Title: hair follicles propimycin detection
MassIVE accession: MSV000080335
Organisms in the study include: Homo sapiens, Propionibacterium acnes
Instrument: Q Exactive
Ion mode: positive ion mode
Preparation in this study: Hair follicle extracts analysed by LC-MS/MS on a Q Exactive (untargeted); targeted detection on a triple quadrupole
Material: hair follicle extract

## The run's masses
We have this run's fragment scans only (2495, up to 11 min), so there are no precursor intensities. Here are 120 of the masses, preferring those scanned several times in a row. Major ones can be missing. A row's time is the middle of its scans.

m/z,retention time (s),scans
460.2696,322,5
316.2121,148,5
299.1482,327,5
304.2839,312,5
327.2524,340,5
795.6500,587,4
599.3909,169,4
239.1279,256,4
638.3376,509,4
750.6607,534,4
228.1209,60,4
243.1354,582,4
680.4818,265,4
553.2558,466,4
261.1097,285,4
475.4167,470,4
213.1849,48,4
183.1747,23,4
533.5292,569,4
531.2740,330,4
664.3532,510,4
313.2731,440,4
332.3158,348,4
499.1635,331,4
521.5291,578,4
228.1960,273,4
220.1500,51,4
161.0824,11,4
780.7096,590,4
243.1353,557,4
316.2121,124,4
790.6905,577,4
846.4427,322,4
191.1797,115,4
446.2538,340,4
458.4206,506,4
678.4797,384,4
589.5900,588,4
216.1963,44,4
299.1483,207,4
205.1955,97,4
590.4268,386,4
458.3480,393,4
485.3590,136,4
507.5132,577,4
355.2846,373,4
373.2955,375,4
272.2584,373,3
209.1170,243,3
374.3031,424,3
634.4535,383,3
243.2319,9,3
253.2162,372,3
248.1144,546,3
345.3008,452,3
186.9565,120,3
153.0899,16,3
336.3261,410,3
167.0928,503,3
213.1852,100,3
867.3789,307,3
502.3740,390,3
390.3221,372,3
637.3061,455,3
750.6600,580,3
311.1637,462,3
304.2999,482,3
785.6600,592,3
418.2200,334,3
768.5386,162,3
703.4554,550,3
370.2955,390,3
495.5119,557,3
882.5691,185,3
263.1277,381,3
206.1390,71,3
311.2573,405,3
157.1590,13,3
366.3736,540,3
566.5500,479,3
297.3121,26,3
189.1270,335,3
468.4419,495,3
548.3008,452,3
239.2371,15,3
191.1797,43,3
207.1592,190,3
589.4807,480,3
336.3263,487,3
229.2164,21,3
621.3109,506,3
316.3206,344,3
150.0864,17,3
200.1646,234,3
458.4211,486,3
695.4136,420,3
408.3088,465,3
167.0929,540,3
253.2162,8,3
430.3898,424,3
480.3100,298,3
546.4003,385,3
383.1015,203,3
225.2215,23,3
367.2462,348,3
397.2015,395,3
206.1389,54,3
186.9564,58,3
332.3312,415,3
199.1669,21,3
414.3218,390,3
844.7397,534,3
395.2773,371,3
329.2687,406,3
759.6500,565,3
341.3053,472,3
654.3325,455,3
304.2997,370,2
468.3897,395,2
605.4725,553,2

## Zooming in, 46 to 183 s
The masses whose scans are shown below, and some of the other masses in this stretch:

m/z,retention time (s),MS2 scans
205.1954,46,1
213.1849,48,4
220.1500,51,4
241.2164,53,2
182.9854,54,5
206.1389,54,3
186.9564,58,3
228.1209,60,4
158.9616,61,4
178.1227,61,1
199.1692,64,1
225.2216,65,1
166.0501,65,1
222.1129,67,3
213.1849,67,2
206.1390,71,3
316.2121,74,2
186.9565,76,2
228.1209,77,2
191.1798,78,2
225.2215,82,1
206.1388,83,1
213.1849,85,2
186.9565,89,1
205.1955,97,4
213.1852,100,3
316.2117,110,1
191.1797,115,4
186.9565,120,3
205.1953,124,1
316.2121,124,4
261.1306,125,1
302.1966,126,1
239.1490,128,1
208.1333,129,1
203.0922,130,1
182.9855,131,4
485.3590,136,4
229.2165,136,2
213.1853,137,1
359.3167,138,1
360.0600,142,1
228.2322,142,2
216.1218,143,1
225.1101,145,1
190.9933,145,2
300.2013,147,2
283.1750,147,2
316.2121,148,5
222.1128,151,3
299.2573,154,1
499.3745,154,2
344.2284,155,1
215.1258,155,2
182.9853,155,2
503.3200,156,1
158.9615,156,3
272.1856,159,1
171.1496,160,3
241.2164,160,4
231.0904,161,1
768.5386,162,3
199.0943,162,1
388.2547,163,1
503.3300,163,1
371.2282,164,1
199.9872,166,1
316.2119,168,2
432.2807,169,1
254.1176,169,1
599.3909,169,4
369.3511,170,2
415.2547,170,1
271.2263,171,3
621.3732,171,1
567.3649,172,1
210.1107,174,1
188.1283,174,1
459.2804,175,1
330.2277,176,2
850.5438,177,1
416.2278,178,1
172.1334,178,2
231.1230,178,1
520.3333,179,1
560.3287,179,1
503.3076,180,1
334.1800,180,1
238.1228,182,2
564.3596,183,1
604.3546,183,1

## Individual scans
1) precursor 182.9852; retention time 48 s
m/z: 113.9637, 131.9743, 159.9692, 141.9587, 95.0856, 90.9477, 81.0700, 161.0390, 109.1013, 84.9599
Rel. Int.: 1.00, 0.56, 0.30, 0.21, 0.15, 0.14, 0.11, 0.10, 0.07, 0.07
Reads as inorganic or metal-containing ion.

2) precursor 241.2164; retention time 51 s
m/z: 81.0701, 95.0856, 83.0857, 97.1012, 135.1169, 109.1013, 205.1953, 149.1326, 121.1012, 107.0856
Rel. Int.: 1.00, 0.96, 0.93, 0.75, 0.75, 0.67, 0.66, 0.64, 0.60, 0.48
Ion C15H29O2+, likely [M+H]+ of C15H28O2; structure open.
Fragment ions: m/z 205.1953 C15H25+ (loss of 2 H2O); m/z 109.1013 C8H13+ (loss of C7H16O2); m/z 107.0856 C8H11+; m/z 97.1012 C7H13+ (loss of C8H16O2); m/z 95.0856 C7H11+ (loss of C8H18O2); m/z 83.0857 C6H11+ (loss of C9H18O2); m/z 81.0701 C6H9+ (loss of C9H20O2)

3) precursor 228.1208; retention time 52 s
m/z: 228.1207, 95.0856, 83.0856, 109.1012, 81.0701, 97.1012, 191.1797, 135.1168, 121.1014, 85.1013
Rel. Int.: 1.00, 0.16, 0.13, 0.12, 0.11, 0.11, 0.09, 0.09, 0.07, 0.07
Tentatively Dexpanthenol, CC(C)(CO)C(O)C(=O)NCCCO (C9H19NO4, [M+Na]+). This ion alone may not settle the call.
Fragment ions: m/z 228.1207 C9H19NNaO4+ precursor; m/z 109.1012 C8H13+; m/z 97.1012 C7H13+ (loss of C2H6NNaO4); m/z 95.0856 C7H11+; m/z 85.1013 C6H13+ (loss of C3H6NNaO4); m/z 83.0856 C6H11+ (loss of C3H8NNaO4); m/z 81.0701 C6H9+

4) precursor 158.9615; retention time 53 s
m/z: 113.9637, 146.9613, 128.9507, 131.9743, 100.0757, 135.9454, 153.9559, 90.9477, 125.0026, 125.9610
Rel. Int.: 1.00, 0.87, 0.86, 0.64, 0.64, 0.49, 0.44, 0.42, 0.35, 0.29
Reads as salt cluster ion.

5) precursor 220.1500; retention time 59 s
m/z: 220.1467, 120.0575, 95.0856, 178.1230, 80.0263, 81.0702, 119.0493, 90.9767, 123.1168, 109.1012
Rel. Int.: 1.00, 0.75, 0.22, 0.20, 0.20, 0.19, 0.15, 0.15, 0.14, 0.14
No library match. No confident formula.

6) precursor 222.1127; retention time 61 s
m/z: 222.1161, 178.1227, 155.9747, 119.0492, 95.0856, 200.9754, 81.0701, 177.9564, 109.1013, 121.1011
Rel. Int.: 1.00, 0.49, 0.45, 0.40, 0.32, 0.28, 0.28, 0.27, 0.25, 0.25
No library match. No confident formula. Losses from the precursor: CO2 to 178.1227. By mass alone: 109.1013 C8H13+, 95.0856 C7H11+, 81.0701 C6H9+.

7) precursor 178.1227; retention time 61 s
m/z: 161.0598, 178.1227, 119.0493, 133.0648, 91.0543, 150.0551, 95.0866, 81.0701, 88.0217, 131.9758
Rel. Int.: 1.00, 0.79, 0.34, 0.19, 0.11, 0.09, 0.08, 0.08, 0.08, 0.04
Composition C11H16NO+; not identified further.

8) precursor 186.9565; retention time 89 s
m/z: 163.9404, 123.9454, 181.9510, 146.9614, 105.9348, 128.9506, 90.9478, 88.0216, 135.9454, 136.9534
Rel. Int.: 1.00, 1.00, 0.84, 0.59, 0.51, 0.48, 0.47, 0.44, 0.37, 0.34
Reads as inorganic or metal-containing ion.

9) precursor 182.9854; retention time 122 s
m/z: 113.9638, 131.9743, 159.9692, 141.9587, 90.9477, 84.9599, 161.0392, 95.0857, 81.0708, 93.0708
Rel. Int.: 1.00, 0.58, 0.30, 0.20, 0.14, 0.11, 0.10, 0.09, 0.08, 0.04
Reads as inorganic or metal-containing ion.

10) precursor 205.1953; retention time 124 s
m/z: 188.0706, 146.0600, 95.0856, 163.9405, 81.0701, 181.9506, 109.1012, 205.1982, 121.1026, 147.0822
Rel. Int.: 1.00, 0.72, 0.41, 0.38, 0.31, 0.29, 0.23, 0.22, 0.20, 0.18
Composition C15H25+; not identified further. A better scan would help confirm this. Some main peaks are unassigned, so the spectrum may be mixed.

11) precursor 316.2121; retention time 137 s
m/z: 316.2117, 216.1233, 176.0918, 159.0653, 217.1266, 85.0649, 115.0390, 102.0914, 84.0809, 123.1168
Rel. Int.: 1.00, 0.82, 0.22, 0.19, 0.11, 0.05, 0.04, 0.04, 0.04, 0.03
Tentatively COC(=O)CCC(=O)OCCN1C(C)(C)CC(O)CC1(C)C (C16H29NO5, [M+H]+).
Fragment ions: m/z 316.2117 C16H30NO5+ precursor; m/z 216.1233 C10H18NO4+ (loss of C6H12O); m/z 176.0918 C7H14NO4+ (loss of C9H16O); m/z 159.0653 C7H11O4+ (loss of C9H19NO); m/z 115.0390 C5H7O3+; m/z 102.0914 C5H12NO+; m/z 85.0649 C5H9O+; m/z 84.0809 C5H10N+
Possible structures for C16H29NO5 [M+H]+ (probability): COC(=O)CCC(=O)OCCN1C(C)(C)CC(O)CC1(C)C (66%); C=C(CC(=O)OC)OOCCN1C(C)(C)CC(O)CC1(C)C (6%); COC(=O)CCC(=O)OCCN1C(C)(C)CCC(O)C1(C)C (3%); something else (25%)

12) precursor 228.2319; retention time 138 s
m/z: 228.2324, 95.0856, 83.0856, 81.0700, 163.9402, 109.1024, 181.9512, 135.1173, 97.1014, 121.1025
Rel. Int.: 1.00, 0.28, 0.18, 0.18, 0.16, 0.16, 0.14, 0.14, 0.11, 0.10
Ion formula probably C14H30NO+.

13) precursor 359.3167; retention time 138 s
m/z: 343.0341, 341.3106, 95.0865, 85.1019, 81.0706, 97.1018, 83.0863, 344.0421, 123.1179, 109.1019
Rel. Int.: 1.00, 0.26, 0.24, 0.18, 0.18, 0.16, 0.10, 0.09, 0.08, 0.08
Composition C21H43O4+; not identified further.

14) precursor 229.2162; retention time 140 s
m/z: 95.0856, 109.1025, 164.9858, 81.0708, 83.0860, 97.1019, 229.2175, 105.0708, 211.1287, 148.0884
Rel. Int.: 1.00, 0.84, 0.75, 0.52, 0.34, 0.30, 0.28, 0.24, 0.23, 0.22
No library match. No confident formula. By mass alone: 97.1019 C7H13+, 83.0860 C6H11+.

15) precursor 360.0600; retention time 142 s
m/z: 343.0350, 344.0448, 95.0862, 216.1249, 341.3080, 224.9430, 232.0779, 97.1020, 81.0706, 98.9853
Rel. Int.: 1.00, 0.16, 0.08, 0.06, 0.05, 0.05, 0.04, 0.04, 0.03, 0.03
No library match. No confident formula. Losses from the precursor: NH3 to 343.0350. By mass alone: 95.0862 C7H11+.

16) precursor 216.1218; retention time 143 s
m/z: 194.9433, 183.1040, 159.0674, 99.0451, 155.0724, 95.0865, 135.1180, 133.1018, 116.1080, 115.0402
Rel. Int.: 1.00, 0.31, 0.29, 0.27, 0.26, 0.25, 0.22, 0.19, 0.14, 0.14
Ion formula probably C10H18NO4+. A better scan would help confirm this.

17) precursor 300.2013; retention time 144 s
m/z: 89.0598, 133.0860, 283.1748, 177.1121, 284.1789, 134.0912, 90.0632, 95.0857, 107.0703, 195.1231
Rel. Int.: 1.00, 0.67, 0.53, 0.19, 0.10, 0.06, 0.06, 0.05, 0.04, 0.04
Best structure, with high confidence: Hexaethylene glycol, OCCOCCOCCOCCOCCOCCO (C12H26O7, [M+NH4]+). Likely class: Organooxygen compounds.
Fragment ions: m/z 283.1748 C12H27O7+ (loss of NH3); m/z 195.1231 C8H19O5+ (piece *OCCOCCOCCOCCO); m/z 133.0860 C6H13O3+ (piece *CCOCCOCCO); m/z 107.0703 C4H11O3+ (piece *OCCOCCO); m/z 95.0857 C7H11+; m/z 89.0598 C4H9O2+ (piece *CCOCCO)
Possible structures for C12H26O7 [M+NH4]+ (probability): Hexaethylene glycol, OCCOCCOCCOCCOCCOCCO (93%); something else (7%)

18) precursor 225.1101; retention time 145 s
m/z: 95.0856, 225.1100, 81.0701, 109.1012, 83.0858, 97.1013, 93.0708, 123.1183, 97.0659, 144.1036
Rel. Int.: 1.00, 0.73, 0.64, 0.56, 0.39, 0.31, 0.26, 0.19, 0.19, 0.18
Ion formula probably C10H18NaO4+. The call may need more than this one scan.
Fragment ions: m/z 225.1100 C10H18NaO4+ precursor; m/z 109.1012 C8H13+ (loss of C2H5NaO4); m/z 97.1013 C7H13+ (loss of C3H5NaO4); m/z 95.0856 C7H11+ (loss of C3H7NaO4); m/z 93.0708 C7H9+; m/z 83.0858 C6H11+ (loss of C4H7NaO4); m/z 81.0701 C6H9+ (loss of C4H9NaO4)

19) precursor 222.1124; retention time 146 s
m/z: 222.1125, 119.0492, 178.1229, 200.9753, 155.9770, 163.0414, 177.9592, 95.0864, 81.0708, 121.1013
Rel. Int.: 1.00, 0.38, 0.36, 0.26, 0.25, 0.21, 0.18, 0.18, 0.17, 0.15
Composition C12H16NO3+; not identified further.

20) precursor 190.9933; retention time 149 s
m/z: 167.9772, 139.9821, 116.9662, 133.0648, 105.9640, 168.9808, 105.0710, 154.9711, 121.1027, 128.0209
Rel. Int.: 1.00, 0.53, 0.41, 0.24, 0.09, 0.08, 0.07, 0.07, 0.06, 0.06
Reads as inorganic or metal-containing ion.

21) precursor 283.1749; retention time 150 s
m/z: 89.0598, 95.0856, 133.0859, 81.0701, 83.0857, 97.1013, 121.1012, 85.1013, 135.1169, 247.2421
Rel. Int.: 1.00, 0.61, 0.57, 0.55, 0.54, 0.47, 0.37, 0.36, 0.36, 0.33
Elutes with scan 17, and the two masses fit one molecule, C12H26O7, as [M+NH4]+ there and [M+H]+ here. [M+H]+ of C12H26O7, probably Hexaethylene glycol, OCCOCCOCCOCCOCCOCCO. A better scan would help confirm this.
Fragment ions: m/z 133.0859 C6H13O3+ (piece *CCOCCOCCO); m/z 97.1013 C7H13+; m/z 95.0856 C7H11+; m/z 89.0598 C4H9O2+ (piece *CCOCCO); m/z 85.1013 C6H13+ (loss of C6H14O7); m/z 83.0857 C6H11+; m/z 81.0701 C6H9+
Possible structures for C12H26O7 [M+H]+ (probability): Hexaethylene glycol, OCCOCCOCCOCCOCCOCCO (75%); something else (25%)

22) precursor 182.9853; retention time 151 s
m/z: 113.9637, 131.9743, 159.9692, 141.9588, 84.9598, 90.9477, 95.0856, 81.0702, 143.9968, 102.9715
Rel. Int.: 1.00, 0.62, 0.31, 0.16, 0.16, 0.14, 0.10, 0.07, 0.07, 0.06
Reads as inorganic or metal-containing ion.

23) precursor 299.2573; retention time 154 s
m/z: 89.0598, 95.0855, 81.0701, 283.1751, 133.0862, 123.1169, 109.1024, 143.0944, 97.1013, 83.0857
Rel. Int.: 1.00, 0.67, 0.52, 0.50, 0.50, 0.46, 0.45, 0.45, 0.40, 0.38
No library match. No confident formula. By mass alone: 133.0862 C6H13O3+, 97.1013 C7H13+, 95.0855 C7H11+, 89.0598 C4H9O2+, 83.0857 C6H11+, 81.0701 C6H9+. Commonly read as 133.0862 (polyethylene glycol unit), 89.0598 (polyethylene glycol unit), though other structures fit.

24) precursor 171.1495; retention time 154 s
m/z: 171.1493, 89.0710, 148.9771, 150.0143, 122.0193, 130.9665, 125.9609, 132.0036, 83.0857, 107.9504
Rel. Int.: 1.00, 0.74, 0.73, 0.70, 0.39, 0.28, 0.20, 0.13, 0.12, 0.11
Ion formula probably C9H19N2O+. The call may need more than this one scan. Some main peaks are unassigned, so the spectrum may be mixed.

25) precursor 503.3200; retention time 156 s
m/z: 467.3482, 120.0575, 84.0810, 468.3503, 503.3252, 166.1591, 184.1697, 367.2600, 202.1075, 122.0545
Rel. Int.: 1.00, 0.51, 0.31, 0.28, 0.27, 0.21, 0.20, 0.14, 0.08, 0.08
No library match. No confident formula. By mass alone: 166.1591 C11H20N+, 84.0810 C5H10N+. Commonly read as 84.0810 (lysine or pipecolate immonium), though other structures fit.

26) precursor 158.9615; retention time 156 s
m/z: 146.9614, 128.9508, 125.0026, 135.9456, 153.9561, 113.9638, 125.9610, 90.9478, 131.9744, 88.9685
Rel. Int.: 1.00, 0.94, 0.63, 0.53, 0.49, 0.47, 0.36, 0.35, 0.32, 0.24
Reads as salt cluster ion.

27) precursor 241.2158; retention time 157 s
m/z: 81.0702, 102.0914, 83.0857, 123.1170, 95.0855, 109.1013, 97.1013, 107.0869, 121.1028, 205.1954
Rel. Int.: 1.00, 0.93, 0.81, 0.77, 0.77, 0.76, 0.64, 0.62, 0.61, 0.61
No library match. No confident formula. Losses from the precursor: 2 H2O to 205.1954. By mass alone: 109.1013 C8H13+, 97.1013 C7H13+, 95.0855 C7H11+, 83.0857 C6H11+, 81.0702 C6H9+.

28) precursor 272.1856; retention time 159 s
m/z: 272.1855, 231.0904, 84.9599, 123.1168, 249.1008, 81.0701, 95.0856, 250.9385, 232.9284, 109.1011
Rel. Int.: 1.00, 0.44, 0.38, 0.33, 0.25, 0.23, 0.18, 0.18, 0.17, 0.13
Ion formula probably C14H26NO4+.

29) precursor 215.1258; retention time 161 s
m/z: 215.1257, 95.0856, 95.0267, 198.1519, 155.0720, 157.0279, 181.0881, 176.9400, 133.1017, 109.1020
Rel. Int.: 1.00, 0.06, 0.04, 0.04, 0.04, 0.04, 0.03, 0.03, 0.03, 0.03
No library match. No confident formula.

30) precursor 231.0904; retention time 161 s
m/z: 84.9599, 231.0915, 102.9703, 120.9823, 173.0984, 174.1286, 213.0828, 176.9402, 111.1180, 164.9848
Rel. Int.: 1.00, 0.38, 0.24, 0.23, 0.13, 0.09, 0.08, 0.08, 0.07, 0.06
Likely calcium adduct ion: CaC9H19O4+.

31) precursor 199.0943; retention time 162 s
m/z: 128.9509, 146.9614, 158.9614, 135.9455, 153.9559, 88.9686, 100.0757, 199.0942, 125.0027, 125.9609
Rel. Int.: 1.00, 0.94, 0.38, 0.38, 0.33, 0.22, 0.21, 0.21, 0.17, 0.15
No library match. No confident formula.

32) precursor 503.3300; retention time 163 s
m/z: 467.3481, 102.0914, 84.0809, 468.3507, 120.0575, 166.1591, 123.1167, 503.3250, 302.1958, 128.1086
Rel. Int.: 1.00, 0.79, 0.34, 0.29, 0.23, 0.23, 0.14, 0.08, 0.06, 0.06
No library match. No confident formula. By mass alone: 166.1591 C11H20N+, 84.0809 C5H10N+. Commonly read as 84.0809 (lysine or pipecolate immonium), though other structures fit.

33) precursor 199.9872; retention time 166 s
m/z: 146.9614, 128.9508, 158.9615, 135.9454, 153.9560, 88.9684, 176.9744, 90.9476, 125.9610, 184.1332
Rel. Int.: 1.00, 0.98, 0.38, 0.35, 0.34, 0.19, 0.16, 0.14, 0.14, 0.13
Reads as inorganic or metal-containing ion.

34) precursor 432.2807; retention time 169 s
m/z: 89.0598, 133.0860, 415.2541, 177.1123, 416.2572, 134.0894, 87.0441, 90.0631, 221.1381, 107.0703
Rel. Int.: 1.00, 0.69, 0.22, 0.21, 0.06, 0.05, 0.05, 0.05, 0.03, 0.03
[M+NH4]+ of C18H38O10, probably Nonaethylene glycol, OCCOCCOCCOCCOCCOCCOCCOCCOCCO. Likely class: Organooxygen compounds.
Fragment ions: m/z 415.2541 C18H39O10+ (loss of NH3); m/z 177.1123 C8H17O4+ (piece *CCOCCOCCOCCO); m/z 133.0860 C6H13O3+ (piece *CCOCCOCCO); m/z 89.0598 C4H9O2+ (piece *CCOCCO); m/z 87.0441 C4H7O2+
Possible structures for C18H38O10 [M+NH4]+ (probability): Nonaethylene glycol, OCCOCCOCCOCCOCCOCCOCCOCCOCCO (88%); something else (12%)

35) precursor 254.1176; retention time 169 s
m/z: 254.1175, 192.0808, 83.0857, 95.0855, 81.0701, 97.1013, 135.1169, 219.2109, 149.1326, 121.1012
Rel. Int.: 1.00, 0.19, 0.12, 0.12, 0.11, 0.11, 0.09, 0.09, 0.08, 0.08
Ion formula probably C16H16NO2+.

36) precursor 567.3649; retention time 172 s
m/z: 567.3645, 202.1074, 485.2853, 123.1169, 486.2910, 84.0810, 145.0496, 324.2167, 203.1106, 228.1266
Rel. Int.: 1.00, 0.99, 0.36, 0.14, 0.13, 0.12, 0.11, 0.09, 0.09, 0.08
Ion C30H51N2O8+, likely [M+H]+ of C30H50N2O8; structure open.
Fragment ions: m/z 567.3645 C30H51N2O8+ precursor; m/z 485.2853 C24H41N2O8+ (loss of C6H10); m/z 324.2167 C18H30NO4+; m/z 202.1074 C9H16NO4+; m/z 145.0496 C6H9O4+; m/z 84.0810 C5H10N+

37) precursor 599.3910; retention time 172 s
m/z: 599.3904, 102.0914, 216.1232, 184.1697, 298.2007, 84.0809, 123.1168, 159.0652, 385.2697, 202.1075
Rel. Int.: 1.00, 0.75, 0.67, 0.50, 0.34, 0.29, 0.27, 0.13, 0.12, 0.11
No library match. Candidate ion formulas, none certain: C31H55N2O9+, score 0.47. By mass alone: 84.0809 C5H10N+. Commonly read as 84.0809 (lysine or pipecolate immonium), though other structures fit.

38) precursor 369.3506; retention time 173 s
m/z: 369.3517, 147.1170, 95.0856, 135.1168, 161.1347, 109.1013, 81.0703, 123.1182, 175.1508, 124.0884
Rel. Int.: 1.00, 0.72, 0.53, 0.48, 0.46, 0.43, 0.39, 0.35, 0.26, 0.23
Composition C27H45+; not identified further. Likely class: Steroids and steroid derivatives. A better scan would help confirm this.
Fragment ions: m/z 369.3517 C27H45+ precursor; m/z 147.1170 C11H15+; m/z 109.1013 C8H13+; m/z 95.0856 C7H11+; m/z 81.0703 C6H9+
Possible structures for C27H48O2 [M+H-2H2O]+ (probability): 5-beta-cholestan-3-beta,6-beta-diol, CC(C)CCCC(C)C1CCC2C3CC(O)C4CC(O)CCC4(C)C3CCC12C (13%); something else (87%)

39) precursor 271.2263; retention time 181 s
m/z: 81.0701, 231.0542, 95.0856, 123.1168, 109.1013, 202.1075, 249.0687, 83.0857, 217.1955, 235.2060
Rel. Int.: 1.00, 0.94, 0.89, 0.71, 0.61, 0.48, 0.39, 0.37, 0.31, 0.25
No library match. No confident formula. Losses from the precursor: 2 H2O to 235.2060, 3 H2O to 217.1955. By mass alone: 109.1013 C8H13+, 95.0856 C7H11+, 83.0857 C6H11+, 81.0701 C6H9+.

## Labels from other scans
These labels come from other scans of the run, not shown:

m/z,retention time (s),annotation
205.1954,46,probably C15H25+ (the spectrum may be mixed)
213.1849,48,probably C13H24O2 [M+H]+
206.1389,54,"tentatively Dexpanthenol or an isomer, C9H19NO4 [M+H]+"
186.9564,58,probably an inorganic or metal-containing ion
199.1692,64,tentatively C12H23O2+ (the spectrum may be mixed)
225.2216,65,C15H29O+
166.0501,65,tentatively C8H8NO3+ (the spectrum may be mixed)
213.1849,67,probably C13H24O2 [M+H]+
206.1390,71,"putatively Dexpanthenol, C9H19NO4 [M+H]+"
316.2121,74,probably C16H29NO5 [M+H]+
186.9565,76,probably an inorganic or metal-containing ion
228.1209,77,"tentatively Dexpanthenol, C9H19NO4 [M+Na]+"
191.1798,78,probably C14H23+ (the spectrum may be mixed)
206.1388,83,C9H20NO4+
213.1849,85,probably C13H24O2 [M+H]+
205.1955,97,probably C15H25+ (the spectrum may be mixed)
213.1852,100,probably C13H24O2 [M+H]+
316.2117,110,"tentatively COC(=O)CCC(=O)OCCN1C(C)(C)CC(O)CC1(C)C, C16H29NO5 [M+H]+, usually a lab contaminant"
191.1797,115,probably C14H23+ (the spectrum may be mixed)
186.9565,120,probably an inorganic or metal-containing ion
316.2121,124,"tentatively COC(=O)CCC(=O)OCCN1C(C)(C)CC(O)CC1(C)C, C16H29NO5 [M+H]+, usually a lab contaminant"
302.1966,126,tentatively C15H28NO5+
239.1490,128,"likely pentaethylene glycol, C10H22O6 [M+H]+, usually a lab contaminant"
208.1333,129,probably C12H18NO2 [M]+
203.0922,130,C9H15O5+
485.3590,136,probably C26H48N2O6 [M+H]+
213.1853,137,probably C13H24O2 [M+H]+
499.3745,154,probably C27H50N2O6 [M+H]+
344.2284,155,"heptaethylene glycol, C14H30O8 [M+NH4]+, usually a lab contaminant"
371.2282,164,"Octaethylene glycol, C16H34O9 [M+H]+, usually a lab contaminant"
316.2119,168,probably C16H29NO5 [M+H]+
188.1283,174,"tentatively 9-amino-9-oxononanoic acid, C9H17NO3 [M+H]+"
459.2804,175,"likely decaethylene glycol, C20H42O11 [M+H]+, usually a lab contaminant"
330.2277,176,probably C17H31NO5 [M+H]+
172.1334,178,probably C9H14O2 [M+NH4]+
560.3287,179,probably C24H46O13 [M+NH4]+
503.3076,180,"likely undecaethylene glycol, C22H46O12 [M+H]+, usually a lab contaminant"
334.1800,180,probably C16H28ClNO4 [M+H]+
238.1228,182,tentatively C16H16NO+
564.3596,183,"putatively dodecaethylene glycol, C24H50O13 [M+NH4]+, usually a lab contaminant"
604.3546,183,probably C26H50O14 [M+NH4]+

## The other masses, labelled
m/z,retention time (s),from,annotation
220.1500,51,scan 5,unknown
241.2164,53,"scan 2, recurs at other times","probably C15H28O2 [M+H]+ (perhaps background, or a peak's tail)"
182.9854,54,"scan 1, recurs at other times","probably an inorganic or metal-containing ion (perhaps background, or a peak's tail)"
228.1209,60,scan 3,"tentatively Dexpanthenol, C9H19NO4 [M+Na]+"
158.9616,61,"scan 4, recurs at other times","probably a salt cluster ion (perhaps background, or a peak's tail)"
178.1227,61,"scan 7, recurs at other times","probably C11H16NO+ (perhaps background, or a peak's tail)"
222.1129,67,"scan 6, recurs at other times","unknown (perhaps background, or a peak's tail)"
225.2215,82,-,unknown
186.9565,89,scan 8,probably an inorganic or metal-containing ion
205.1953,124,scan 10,probably C15H25+ (the spectrum may be mixed)
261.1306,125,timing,"probably [M+Na]+ of the molecule that gives 239.1490 (likely pentaethylene glycol), usually a lab contaminant"
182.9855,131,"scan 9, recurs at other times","probably an inorganic or metal-containing ion (perhaps background, or a peak's tail)"
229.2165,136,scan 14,unknown
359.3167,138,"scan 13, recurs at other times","probably C21H43O4+ (perhaps background, or a peak's tail)"
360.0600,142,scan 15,unknown
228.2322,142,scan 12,tentatively C14H30NO+
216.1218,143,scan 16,tentatively C10H18NO4+
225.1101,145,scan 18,tentatively C10H18NaO4+
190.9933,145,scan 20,probably an inorganic or metal-containing ion
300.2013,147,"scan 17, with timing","probably [M+NH4]+ of the molecule that gives 283.1750 (likely Hexaethylene glycol), usually a lab contaminant"
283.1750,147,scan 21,"likely Hexaethylene glycol, C12H26O7 [M+H]+, usually a lab contaminant"
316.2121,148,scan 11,"tentatively COC(=O)CCC(=O)OCCN1C(C)(C)CC(O)CC1(C)C, C16H29NO5 [M+H]+, usually a lab contaminant"
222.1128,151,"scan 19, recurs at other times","probably C12H16NO3+ (perhaps background, or a peak's tail)"
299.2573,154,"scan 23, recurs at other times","unknown (perhaps background, or a peak's tail)"
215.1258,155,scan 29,unknown
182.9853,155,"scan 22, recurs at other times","probably an inorganic or metal-containing ion (perhaps background, or a peak's tail)"
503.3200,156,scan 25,unknown
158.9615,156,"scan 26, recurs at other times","probably a salt cluster ion (perhaps background, or a peak's tail)"
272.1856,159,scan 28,tentatively C14H26NO4+
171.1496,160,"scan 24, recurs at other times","tentatively C9H19N2O+ (the spectrum may be mixed) (perhaps background, or a peak's tail)"
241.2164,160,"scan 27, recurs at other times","unknown (perhaps background, or a peak's tail)"
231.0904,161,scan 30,probably a calcium adduct ion
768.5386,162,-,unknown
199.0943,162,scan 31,unknown
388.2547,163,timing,"probably [M+NH4]+ of the molecule that gives 371.2282 (Octaethylene glycol), usually a lab contaminant"
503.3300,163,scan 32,unknown
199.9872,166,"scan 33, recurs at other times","probably an inorganic or metal-containing ion (perhaps background, or a peak's tail)"
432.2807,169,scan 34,"likely Nonaethylene glycol, C18H38O10 [M+NH4]+, usually a lab contaminant"
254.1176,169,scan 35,tentatively C16H16NO2+
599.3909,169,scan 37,unknown
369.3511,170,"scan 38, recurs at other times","probably C27H45+ (perhaps background, or a peak's tail)"
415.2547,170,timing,"probably [M+H]+ of the molecule that gives 432.2807 (likely Nonaethylene glycol), usually a lab contaminant"
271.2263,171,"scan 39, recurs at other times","unknown (perhaps background, or a peak's tail)"
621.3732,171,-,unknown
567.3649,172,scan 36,probably C30H50N2O8 [M+H]+
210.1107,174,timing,probably [M+Na]+ of the molecule that gives 188.1283 (tentatively 9-amino-9-oxononanoic acid)
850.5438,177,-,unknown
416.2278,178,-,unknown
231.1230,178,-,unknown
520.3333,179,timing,"probably [M+NH4]+ of the molecule that gives 503.3076 (likely undecaethylene glycol), usually a lab contaminant"

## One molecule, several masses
- At 128 s, 2 masses probably come from one molecule, likely pentaethylene glycol (C10H22O6), usually a lab contaminant: 239.1490 [M+H]+ and 261.1306 [M+Na]+.
- At 147 s, 2 masses probably come from one molecule, likely Hexaethylene glycol (C12H26O7), usually a lab contaminant: 283.1750 [M+H]+ and 300.2013 [M+NH4]+.
- At 164 s, 2 masses probably come from one molecule, Octaethylene glycol (C16H34O9), usually a lab contaminant: 371.2282 [M+H]+ and 388.2547 [M+NH4]+.
- At 169 s, 2 masses probably come from one molecule, likely Nonaethylene glycol (C18H38O10), usually a lab contaminant: 432.2807 [M+NH4]+ and 415.2547 [M+H]+.
- At 174 s, 2 masses probably come from one molecule, tentatively 9-amino-9-oxononanoic acid (C9H17NO3): 188.1283 [M+H]+ and 210.1107 [M+Na]+.
- At 180 s, 2 masses probably come from one molecule, likely undecaethylene glycol (C22H46O12), usually a lab contaminant: 503.3076 [M+H]+ and 520.3333 [M+NH4]+.